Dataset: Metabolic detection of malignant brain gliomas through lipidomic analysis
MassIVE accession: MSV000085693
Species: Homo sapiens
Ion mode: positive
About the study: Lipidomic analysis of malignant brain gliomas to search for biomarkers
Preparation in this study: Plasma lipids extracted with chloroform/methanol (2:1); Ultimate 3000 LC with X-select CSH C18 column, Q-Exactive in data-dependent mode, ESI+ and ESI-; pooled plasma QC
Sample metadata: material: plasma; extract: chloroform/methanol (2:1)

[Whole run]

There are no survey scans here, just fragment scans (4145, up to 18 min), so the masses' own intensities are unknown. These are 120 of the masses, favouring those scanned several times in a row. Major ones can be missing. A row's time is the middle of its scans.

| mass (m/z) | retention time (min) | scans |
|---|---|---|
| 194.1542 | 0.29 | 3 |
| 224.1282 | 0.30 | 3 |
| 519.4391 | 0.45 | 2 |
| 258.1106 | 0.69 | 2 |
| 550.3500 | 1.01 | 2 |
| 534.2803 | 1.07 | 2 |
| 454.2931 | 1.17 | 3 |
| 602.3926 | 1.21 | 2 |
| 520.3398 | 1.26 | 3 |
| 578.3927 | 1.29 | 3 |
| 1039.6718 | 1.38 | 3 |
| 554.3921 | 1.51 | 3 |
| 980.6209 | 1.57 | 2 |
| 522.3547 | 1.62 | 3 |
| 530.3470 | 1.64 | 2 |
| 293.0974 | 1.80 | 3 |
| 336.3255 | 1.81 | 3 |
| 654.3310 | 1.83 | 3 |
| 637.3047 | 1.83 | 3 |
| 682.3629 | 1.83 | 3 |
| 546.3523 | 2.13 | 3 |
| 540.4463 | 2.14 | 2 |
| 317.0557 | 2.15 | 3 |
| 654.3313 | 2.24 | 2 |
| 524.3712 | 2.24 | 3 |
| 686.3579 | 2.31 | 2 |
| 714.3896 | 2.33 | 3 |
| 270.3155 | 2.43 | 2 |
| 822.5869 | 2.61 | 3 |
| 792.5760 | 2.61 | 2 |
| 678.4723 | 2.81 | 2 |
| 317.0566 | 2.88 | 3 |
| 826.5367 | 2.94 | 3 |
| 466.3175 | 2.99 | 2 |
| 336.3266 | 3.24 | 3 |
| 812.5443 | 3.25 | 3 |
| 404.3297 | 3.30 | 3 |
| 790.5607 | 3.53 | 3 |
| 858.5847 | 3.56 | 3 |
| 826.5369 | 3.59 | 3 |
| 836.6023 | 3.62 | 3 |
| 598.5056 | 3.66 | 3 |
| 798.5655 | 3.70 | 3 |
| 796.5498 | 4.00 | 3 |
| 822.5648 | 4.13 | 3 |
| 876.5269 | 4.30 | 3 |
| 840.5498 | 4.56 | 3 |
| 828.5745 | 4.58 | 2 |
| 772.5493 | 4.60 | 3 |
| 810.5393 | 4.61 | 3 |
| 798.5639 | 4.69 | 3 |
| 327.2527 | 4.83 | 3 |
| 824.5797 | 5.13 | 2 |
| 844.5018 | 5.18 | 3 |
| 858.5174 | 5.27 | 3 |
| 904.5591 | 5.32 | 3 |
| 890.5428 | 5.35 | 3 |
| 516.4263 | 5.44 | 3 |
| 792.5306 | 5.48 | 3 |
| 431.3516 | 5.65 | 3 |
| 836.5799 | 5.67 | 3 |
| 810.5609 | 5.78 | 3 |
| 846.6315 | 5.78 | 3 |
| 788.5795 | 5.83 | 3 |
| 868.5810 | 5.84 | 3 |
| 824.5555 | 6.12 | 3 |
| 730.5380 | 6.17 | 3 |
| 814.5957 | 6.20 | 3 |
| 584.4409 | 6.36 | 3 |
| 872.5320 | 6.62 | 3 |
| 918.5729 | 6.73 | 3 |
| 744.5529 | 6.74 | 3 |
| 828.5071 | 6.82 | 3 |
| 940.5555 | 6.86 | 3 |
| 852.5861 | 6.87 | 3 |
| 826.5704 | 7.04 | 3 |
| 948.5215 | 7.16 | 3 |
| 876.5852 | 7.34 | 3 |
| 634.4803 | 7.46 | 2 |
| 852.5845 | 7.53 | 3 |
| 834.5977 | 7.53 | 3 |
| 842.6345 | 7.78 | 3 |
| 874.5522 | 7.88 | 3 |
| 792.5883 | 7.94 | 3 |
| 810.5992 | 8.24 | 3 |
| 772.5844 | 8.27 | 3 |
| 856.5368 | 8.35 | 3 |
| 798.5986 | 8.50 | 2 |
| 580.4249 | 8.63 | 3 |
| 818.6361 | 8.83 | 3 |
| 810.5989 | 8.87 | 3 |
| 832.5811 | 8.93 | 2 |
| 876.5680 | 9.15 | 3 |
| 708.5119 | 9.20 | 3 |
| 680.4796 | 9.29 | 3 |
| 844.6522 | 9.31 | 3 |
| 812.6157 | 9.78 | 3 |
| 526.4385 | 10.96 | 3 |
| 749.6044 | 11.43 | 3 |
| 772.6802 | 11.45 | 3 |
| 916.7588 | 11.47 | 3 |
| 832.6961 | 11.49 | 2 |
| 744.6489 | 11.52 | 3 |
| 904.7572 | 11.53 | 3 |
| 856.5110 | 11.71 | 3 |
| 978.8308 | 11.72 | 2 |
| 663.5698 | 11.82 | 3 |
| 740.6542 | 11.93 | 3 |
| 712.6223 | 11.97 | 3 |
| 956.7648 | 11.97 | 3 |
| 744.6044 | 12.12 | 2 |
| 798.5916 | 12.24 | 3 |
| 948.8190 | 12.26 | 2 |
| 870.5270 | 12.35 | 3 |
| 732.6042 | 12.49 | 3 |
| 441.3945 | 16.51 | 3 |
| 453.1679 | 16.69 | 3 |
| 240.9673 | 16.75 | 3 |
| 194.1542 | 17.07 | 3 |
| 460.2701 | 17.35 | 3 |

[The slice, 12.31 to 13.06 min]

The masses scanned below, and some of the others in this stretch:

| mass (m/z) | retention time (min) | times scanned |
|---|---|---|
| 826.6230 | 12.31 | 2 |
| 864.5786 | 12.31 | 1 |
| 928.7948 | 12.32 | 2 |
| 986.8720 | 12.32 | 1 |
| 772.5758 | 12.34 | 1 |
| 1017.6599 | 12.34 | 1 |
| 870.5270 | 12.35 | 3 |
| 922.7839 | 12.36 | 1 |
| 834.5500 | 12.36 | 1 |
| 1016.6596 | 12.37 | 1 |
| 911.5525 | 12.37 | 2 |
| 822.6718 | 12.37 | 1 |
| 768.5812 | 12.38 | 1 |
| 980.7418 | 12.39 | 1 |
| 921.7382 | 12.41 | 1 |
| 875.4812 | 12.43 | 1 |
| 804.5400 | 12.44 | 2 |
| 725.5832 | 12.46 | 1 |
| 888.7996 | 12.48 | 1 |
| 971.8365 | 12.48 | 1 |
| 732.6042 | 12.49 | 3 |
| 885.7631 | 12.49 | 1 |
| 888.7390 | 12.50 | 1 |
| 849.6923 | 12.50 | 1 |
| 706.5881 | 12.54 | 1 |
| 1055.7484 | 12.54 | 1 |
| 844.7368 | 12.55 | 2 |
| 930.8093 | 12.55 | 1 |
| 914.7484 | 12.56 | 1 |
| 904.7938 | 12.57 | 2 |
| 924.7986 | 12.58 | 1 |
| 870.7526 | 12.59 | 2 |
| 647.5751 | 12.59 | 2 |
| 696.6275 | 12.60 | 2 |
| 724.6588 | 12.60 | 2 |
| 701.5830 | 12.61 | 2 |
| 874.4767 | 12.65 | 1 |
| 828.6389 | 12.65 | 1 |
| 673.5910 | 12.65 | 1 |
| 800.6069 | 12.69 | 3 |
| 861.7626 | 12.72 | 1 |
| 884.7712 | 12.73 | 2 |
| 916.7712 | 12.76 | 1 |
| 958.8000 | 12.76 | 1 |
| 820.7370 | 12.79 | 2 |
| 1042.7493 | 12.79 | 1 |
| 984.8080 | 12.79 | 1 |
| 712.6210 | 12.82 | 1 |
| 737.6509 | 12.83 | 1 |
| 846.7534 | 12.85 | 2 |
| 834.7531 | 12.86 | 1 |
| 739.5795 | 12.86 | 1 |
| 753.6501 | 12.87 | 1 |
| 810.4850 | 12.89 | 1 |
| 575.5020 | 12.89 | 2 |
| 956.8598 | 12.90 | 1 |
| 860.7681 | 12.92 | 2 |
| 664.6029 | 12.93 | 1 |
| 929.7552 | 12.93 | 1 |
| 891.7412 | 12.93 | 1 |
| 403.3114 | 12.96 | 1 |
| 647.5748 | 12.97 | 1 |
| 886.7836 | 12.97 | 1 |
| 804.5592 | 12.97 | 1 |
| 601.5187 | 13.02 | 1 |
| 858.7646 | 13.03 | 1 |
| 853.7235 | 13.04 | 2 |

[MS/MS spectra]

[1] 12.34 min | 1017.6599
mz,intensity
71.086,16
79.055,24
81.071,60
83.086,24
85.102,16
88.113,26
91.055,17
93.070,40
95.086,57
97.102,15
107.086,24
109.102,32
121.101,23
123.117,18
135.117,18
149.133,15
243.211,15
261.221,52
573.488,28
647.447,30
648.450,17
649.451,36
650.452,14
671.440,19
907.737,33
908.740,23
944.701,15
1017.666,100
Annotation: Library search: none. Formula: undetermined. Low-mass fragments fit 149.133 C11H17+, 135.117 C10H15+, 123.117 C9H15+, 121.101 C9H13+, 109.102 C8H13+, 107.086 C8H11+, 97.102 C7H13+, 95.086 C7H11+, 93.070 C7H9+, 91.055 C7H7+, 88.113 C5H14N+, 85.102 C6H13+, 83.086 C6H11+, 81.071 C6H9+, 79.055 C6H7+, 71.086 C5H11+. Commonly read as 91.055 (benzyl or tropylium), though other structures fit.

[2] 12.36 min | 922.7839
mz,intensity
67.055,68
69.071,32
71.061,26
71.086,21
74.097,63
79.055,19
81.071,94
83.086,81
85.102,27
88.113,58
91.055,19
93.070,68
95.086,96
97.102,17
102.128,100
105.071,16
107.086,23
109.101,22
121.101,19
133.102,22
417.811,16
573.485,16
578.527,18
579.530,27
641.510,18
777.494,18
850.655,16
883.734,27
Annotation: Tentative composition C59H104NO6+.
Annotated peaks: 133.102 = C10H13+ | 121.101 = C9H13+ | 109.101 = C8H13+ | 107.086 = C8H11+ | 105.071 = C8H9+ | 97.102 = C7H13+ | 95.086 = C7H11+ | 93.070 = C7H9+ | 91.055 = C7H7+ | 85.102 = C6H13+ | 83.086 = C6H11+ | 81.071 = C6H9+ | 79.055 = C6H7+ | 71.086 = C5H11+ | 69.071 = C5H9+ | 67.055 = C5H7+

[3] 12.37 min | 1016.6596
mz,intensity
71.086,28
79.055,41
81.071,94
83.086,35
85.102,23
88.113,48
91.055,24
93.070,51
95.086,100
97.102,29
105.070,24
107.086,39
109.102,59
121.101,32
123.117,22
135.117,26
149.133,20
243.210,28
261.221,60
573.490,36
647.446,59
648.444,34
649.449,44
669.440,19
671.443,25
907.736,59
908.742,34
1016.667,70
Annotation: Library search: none. Formula: undetermined. Low-mass fragments fit 149.133 C11H17+, 135.117 C10H15+, 123.117 C9H15+, 121.101 C9H13+, 109.102 C8H13+, 107.086 C8H11+, 105.070 C8H9+, 97.102 C7H13+, 95.086 C7H11+, 93.070 C7H9+, 91.055 C7H7+, 88.113 C5H14N+, 85.102 C6H13+, 83.086 C6H11+, 81.071 C6H9+, 79.055 C6H7+, 71.086 C5H11+. Commonly read as 91.055 (benzyl or tropylium), though other structures fit.

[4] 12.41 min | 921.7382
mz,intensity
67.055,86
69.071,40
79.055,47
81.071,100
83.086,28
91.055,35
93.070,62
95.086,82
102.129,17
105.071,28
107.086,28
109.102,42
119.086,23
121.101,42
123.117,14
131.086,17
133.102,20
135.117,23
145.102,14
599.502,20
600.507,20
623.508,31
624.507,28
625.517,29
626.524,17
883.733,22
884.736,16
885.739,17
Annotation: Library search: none. Formula: undetermined. Low-mass fragments fit 145.102 C11H13+, 135.117 C10H15+, 133.102 C10H13+, 131.086 C10H11+, 123.117 C9H15+, 121.101 C9H13+, 119.086 C9H11+, 109.102 C8H13+, 107.086 C8H11+, 105.071 C8H9+, 102.129 C6H16N+, 95.086 C7H11+, 93.070 C7H9+, 91.055 C7H7+, 83.086 C6H11+, 81.071 C6H9+, 79.055 C6H7+, 69.071 C5H9+, 67.055 C5H7+. Commonly read as 91.055 (benzyl or tropylium), though other structures fit.

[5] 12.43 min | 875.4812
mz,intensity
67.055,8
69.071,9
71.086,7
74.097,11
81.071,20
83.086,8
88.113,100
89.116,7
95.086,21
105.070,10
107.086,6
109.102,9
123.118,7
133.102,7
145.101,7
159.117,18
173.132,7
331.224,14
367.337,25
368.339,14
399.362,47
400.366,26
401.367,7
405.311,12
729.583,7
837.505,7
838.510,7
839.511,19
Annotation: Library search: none. Formula: undetermined. Losses from the precursor: HCl to 839.511. Low-mass fragments fit 159.117 C12H15+, 145.101 C11H13+, 133.102 C10H13+, 123.118 C9H15+, 109.102 C8H13+, 107.086 C8H11+, 105.070 C8H9+, 95.086 C7H11+, 88.113 C5H14N+, 83.086 C6H11+, 81.071 C6H9+, 74.097 C4H12N+, 71.086 C5H11+, 69.071 C5H9+, 67.055 C5H7+.

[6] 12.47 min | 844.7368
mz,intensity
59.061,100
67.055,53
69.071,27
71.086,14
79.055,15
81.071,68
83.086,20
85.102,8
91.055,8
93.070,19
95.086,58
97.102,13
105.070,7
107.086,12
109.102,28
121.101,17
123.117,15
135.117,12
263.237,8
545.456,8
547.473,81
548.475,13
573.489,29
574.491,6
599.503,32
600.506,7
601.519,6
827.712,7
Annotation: triacylglycerol; TG 50:4; C53H94O6; [M+NH4]+.
Annotated peaks: 827.712 = C53H95O6+ (loss of NH3) | 601.519 = C39H69O4+ | 599.503 = C39H67O4+ | 573.489 = C37H65O4+ | 547.473 = C35H63O4+ | 545.456 = C35H61O4+ | 263.237 = C18H31O+ | 135.117 = C10H15+ | 123.117 = C9H15+ | 121.101 = C9H13+ | 109.102 = C8H13+ | 107.086 = C8H11+ | 105.070 = C8H9+ | 97.102 = C7H13+ | 95.086 = C7H11+ | 93.070 = C7H9+ | 91.055 = C7H7+ | 85.102 = C6H13+ | 83.086 = C6H11+ | 81.071 = C6H9+ | 79.055 = C6H7+ | 71.086 = C5H11+ | 69.071 = C5H9+ | 67.055 = C5H7+

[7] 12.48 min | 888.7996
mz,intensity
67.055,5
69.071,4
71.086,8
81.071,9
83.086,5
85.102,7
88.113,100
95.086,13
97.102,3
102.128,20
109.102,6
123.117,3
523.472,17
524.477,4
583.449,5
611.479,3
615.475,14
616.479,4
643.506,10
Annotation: Tentative composition C56H106NO6+.
Annotated peaks: 523.472 = C33H63O4+ | 109.102 = C8H13+ | 95.086 = C7H11+ | 85.102 = C6H13+ | 83.086 = C6H11+ | 81.071 = C6H9+ | 71.086 = C5H11+ | 67.055 = C5H7+

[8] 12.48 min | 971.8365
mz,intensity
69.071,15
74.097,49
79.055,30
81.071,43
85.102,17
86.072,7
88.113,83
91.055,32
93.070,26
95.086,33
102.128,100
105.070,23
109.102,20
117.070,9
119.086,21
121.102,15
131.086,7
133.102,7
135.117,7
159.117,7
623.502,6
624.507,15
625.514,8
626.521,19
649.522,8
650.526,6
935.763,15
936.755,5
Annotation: Tentative composition C60H111N2O7+. This ion alone may not settle the call.
Annotated peaks: 649.522 = C38H69N2O6+ | 626.521 = C40H68NO4+ | 625.514 = C36H69N2O6+ | 624.507 = C36H68N2O6+• | 623.502 = C36H67N2O6+ | 159.117 = C12H15+ | 135.117 = C10H15+ | 133.102 = C10H13+ | 131.086 = C10H11+ | 121.102 = C9H13+ | 119.086 = C9H11+ | 117.070 = C9H9+ | 109.102 = C8H13+ | 105.070 = C8H9+ | 102.128 = C6H16N+ | 95.086 = C7H11+ | 93.070 = C7H9+ | 91.055 = C7H7+ | 88.113 = C5H14N+ | 85.102 = C6H13+ | 81.071 = C6H9+ | 79.055 = C6H7+ | 74.097 = C4H12N+ | 69.071 = C5H9+

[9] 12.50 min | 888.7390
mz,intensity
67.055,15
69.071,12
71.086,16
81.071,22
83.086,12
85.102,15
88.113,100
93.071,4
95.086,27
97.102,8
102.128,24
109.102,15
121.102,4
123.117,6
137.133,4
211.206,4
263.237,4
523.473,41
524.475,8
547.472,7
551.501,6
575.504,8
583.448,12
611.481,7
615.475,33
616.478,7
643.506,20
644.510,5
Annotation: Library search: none. Formula: undetermined. Low-mass fragments fit 123.117 C9H15+, 109.102 C8H13+, 102.128 C6H16N+, 97.102 C7H13+, 95.086 C7H11+, 88.113 C5H14N+, 85.102 C6H13+, 83.086 C6H11+, 81.071 C6H9+, 71.086 C5H11+, 69.071 C5H9+, 67.055 C5H7+.

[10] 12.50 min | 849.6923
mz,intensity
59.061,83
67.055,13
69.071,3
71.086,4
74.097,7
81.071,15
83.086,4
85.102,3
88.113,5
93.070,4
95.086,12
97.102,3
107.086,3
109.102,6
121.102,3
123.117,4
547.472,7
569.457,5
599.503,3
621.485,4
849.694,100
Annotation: Appears at about the same time as scan 6, and together they fit one molecule, C53H94O6, as [M+NH4]+ there and [M+Na]+ here. So this ion is probably C53H94NaO6+.

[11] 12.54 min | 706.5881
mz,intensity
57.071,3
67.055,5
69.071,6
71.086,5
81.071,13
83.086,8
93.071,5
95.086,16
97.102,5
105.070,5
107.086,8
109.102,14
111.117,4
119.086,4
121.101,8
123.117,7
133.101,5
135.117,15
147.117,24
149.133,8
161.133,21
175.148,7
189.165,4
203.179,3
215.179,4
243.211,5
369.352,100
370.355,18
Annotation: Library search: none. Formula: undetermined. Low-mass fragments fit 161.133 C12H17+, 149.133 C11H17+, 147.117 C11H15+, 135.117 C10H15+, 133.101 C10H13+, 123.117 C9H15+, 121.101 C9H13+, 109.102 C8H13+, 107.086 C8H11+, 105.070 C8H9+, 97.102 C7H13+, 95.086 C7H11+, 93.071 C7H9+, 83.086 C6H11+, 81.071 C6H9+, 69.071 C5H9+.

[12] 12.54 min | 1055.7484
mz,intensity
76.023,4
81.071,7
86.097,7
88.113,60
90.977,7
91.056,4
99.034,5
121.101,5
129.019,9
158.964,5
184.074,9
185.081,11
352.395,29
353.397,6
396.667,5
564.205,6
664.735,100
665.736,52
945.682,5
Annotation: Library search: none. Formula: undetermined. Low-mass fragments fit 88.113 C5H14N+, 86.097 C5H12N+, 81.071 C6H9+.

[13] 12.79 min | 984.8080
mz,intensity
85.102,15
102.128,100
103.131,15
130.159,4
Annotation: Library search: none. Formula: undetermined. Low-mass fragments fit 102.128 C6H16N+, 85.102 C6H13+.

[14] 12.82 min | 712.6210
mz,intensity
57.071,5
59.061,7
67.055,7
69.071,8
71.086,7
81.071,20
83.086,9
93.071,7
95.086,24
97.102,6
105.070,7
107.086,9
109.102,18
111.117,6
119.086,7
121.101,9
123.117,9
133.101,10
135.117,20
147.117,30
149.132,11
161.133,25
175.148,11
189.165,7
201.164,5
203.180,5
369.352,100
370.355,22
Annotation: [M+NH4]+ of C46H78O4; a weak lead is CCCCCCCCC=CCCCCCCCC(=O)OC(=O)OC1CCC2(C)C(=CCC3C2CCC2(C)C(C(C)CCCC(C)C)CCC32)C1 or something close to it.
Annotated peaks: 369.352 = C27H45+ | 203.180 = C15H23+ | 201.164 = C15H21+ | 189.165 = C14H21+ | 175.148 = C13H19+ | 161.133 = C12H17+ | 149.132 = C11H17+ | 147.117 = C11H15+ | 135.117 = C10H15+ | 133.101 = C10H13+ | 123.117 = C9H15+ | 121.101 = C9H13+ | 119.086 = C9H11+ | 111.117 = C8H15+ | 109.102 = C8H13+ | 107.086 = C8H11+ | 105.070 = C8H9+ | 97.102 = C7H13+ | 95.086 = C7H11+ | 93.071 = C7H9+ | 83.086 = C6H11+ | 81.071 = C6H9+ | 71.086 = C5H11+ | 69.071 = C5H9+ | 67.055 = C5H7+ | 57.071 = C4H9+

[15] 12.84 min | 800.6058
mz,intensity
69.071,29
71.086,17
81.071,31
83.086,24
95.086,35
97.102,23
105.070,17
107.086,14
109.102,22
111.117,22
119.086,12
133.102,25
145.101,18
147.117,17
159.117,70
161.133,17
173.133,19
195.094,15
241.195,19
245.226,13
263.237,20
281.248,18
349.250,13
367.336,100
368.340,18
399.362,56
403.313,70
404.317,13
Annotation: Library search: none. Formula: undetermined. Low-mass fragments fit 173.133 C13H17+, 161.133 C12H17+, 159.117 C12H15+, 147.117 C11H15+, 145.101 C11H13+, 133.102 C10H13+, 119.086 C9H11+, 111.117 C8H15+, 109.102 C8H13+, 107.086 C8H11+, 105.070 C8H9+, 97.102 C7H13+, 95.086 C7H11+, 83.086 C6H11+, 81.071 C6H9+, 71.086 C5H11+, 69.071 C5H9+.

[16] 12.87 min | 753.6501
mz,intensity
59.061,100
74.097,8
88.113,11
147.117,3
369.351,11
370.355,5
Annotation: Tentative composition C48H85N2O4+. This ion alone may not settle the call.
Annotated peaks: 88.113 = C5H14N+ | 74.097 = C4H12N+ | 59.061 = C2H7N2+

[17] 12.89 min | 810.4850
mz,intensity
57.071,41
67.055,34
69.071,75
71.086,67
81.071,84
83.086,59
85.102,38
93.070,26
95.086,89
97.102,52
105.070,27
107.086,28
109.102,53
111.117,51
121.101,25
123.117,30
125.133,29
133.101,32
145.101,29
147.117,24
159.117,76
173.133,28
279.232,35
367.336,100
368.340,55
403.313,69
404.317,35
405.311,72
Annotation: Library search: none. Formula: undetermined. Low-mass fragments fit 173.133 C13H17+, 159.117 C12H15+, 147.117 C11H15+, 145.101 C11H13+, 133.101 C10H13+, 125.133 C9H17+, 123.117 C9H15+, 121.101 C9H13+, 111.117 C8H15+, 109.102 C8H13+, 107.086 C8H11+, 105.070 C8H9+, 97.102 C7H13+, 95.086 C7H11+, 93.070 C7H9+, 85.102 C6H13+, 83.086 C6H11+, 81.071 C6H9+, 71.086 C5H11+, 69.071 C5H9+, 67.055 C5H7+, 57.071 C4H9+.

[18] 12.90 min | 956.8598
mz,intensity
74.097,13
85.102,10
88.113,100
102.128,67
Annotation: Tentative composition C61H114NO6+. This scan alone may not settle the call.
Annotated peaks: 85.102 = C6H13+

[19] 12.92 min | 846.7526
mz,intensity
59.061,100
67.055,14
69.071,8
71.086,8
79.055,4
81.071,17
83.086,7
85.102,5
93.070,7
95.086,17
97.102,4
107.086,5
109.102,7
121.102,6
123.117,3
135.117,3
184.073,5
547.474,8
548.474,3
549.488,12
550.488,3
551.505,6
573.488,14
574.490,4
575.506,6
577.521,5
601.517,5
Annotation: The ion is C53H100NO6+. Some main peaks are unassigned, so the spectrum may be mixed.

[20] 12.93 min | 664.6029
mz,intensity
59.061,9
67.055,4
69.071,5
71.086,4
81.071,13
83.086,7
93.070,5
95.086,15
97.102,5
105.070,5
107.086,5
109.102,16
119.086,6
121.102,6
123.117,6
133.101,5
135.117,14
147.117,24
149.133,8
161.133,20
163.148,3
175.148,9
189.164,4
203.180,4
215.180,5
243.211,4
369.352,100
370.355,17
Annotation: Level 3: CE 18:3 | C45H74O2 | [M+NH4]+. Double-bond position and branching are not determined.
Annotated peaks: 369.352 = C27H45+ | 243.211 = C18H27+ | 215.180 = C16H23+ | 175.148 = C13H19+ | 161.133 = C12H17+ | 149.133 = C11H17+ | 147.117 = C11H15+ | 135.117 = C10H15+ | 133.101 = C10H13+ | 123.117 = C9H15+ | 121.102 = C9H13+ | 119.086 = C9H11+ | 109.102 = C8H13+ | 107.086 = C8H11+ | 105.070 = C8H9+ | 97.102 = C7H13+ | 95.086 = C7H11+ | 93.070 = C7H9+ | 83.086 = C6H11+ | 81.071 = C6H9+ | 71.086 = C5H11+ | 69.071 = C5H9+ | 67.055 = C5H7+

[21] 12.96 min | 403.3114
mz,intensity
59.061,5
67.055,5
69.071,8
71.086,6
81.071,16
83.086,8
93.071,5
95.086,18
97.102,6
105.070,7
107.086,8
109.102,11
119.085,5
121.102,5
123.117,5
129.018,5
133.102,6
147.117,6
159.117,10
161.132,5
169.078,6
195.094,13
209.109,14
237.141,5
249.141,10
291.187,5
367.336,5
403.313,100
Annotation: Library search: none. Formula candidates: C28H39N2+ 0.20. Losses from the precursor: HCl to 367.336. Low-mass fragments fit 161.132 C12H17+, 159.117 C12H15+, 147.117 C11H15+, 133.102 C10H13+, 123.117 C9H15+, 121.102 C9H13+, 119.085 C9H11+, 109.102 C8H13+, 107.086 C8H11+, 105.070 C8H9+, 97.102 C7H13+, 95.086 C7H11+, 93.071 C7H9+, 83.086 C6H11+, 81.071 C6H9+, 71.086 C5H11+, 69.071 C5H9+, 67.055 C5H7+, 59.061 C2H7N2+.

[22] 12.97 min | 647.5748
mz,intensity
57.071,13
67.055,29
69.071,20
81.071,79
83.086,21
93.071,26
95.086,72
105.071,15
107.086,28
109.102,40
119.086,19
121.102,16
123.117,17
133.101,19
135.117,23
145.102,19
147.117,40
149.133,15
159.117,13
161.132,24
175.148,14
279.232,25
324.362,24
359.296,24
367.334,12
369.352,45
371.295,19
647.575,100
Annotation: Appears at about the same time as scan 20, and together they fit one molecule, C45H74O2, as [M+NH4]+ there and [M+H]+ here. Tentatively the lipid CE 18:3 (C45H74O2, [M+H]+).
Annotated peaks: 647.575 = C45H75O2+ (precursor) | 371.295 = C25H39O2+ | 369.352 = C27H45+ | 359.296 = C24H39O2+ | 279.232 = C18H31O2+ | 175.148 = C13H19+ | 161.132 = C12H17+ | 159.117 = C12H15+ | 149.133 = C11H17+ | 147.117 = C11H15+ | 145.102 = C11H13+ | 135.117 = C10H15+ | 133.101 = C10H13+ | 123.117 = C9H15+ | 121.102 = C9H13+ | 119.086 = C9H11+ | 109.102 = C8H13+ | 107.086 = C8H11+ | 105.071 = C8H9+ | 95.086 = C7H11+ | 93.071 = C7H9+ | 83.086 = C6H11+ | 81.071 = C6H9+ | 69.071 = C5H9+ | 67.055 = C5H7+ | 57.071 = C4H9+

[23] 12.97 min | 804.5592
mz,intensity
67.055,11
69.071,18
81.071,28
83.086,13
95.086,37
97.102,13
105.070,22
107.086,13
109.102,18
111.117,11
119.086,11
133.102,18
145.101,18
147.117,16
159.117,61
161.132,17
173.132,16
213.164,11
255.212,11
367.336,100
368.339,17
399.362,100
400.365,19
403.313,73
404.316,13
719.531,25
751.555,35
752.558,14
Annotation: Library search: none. Formula: undetermined. Low-mass fragments fit 159.117 C12H15+, 147.117 C11H15+, 145.101 C11H13+, 133.102 C10H13+, 119.086 C9H11+, 111.117 C8H15+, 109.102 C8H13+, 107.086 C8H11+, 105.070 C8H9+, 97.102 C7H13+, 95.086 C7H11+, 83.086 C6H11+, 81.071 C6H9+, 69.071 C5H9+, 67.055 C5H7+.

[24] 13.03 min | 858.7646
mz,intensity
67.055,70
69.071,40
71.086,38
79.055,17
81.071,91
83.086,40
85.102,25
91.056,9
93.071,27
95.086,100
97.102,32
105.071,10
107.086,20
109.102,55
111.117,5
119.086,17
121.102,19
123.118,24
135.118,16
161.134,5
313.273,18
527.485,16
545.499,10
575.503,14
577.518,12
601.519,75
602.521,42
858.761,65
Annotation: Tentative composition C55H101O6+.

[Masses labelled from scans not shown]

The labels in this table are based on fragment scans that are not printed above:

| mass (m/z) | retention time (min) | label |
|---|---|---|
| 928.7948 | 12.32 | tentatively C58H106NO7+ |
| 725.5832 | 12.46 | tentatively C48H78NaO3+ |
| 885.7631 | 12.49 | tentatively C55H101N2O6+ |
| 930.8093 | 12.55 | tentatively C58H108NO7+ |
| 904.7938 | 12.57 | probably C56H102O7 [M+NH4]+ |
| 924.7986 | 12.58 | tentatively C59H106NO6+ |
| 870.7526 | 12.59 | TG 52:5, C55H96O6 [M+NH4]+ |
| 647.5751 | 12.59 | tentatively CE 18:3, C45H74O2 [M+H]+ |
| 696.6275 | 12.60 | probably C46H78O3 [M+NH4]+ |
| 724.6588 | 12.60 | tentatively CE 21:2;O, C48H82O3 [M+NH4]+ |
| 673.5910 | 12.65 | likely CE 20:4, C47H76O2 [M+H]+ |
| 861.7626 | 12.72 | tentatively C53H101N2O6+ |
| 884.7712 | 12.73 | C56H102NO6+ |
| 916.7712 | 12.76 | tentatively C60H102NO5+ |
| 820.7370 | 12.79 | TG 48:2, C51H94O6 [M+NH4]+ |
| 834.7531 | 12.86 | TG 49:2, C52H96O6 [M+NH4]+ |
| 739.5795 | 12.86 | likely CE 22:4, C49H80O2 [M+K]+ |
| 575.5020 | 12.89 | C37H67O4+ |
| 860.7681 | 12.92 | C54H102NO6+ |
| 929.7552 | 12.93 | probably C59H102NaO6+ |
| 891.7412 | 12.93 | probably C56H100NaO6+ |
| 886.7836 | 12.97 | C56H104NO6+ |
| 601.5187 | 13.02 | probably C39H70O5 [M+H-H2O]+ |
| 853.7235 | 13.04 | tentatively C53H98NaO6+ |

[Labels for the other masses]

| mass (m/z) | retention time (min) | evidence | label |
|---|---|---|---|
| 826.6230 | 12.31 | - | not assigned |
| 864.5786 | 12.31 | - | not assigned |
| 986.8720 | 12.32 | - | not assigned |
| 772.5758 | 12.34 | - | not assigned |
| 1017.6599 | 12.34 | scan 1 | not assigned |
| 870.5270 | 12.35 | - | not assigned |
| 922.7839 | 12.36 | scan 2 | tentatively C59H104NO6+ |
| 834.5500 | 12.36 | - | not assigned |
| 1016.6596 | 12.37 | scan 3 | not assigned |
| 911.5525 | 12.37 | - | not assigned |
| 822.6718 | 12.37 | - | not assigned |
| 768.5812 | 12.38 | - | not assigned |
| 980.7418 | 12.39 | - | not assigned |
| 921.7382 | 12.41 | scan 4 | not assigned |
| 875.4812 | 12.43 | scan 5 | not assigned |
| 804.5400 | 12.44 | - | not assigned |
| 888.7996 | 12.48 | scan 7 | tentatively C56H106NO6+ |
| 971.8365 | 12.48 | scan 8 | tentatively C60H111N2O7+ |
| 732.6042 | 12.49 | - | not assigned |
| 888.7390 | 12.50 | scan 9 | not assigned |
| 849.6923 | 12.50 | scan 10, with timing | probably [M+Na]+ of the molecule that gives 844.7368 (TG 50:4) |
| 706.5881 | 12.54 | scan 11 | not assigned |
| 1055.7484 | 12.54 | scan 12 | not assigned |
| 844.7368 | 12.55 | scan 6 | TG 50:4, C53H94O6 [M+NH4]+ |
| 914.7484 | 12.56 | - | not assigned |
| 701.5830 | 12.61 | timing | probably [M+Na]+ of the molecule that gives 696.6275 (C46H78O3) |
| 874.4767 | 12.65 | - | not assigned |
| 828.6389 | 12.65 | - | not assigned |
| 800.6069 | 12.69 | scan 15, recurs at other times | not assigned (perhaps background, or a peak's tail) |
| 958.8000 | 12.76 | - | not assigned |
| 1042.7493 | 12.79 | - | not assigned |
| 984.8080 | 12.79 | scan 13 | not assigned |
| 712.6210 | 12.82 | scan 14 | tentatively CCCCCCCCC=CCCCCCCCC(=O)OC(=O)OC1CCC2(C)C(=CCC3C2CCC2(C)C(C(C)CCCC(C)C)CCC32)C1 or an isomer, C46H78O4 [M+NH4]+ |
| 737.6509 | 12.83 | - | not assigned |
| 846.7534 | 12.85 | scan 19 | probably C53H100NO6+ (the spectrum may be mixed) |
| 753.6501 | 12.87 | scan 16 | tentatively C48H85N2O4+ |
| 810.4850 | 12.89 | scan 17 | not assigned |
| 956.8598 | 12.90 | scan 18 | tentatively C61H114NO6+ |
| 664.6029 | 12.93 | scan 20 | CE 18:3, C45H74O2 [M+NH4]+ |
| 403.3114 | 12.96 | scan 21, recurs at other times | not assigned (perhaps background, or a peak's tail) |
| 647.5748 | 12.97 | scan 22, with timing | probably [M+H]+ of the molecule that gives 664.6029 (CE 18:3) |
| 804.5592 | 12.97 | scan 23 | not assigned |
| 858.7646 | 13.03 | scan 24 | perhaps an isotope peak of C55H101O6+ |

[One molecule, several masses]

- At 12.55 min, 2 masses probably come from one molecule, TG 50:4 (C53H94O6): 844.7368 [M+NH4]+ and 849.6923 [M+Na]+.
- At 12.60 min, 2 masses probably come from one molecule, C46H78O3: 696.6275 [M+NH4]+ and 701.5830 [M+Na]+.
- At 12.93 min, 2 masses probably come from one molecule, CE 18:3 (C45H74O2): 664.6029 [M+NH4]+ and 647.5748 [M+H]+.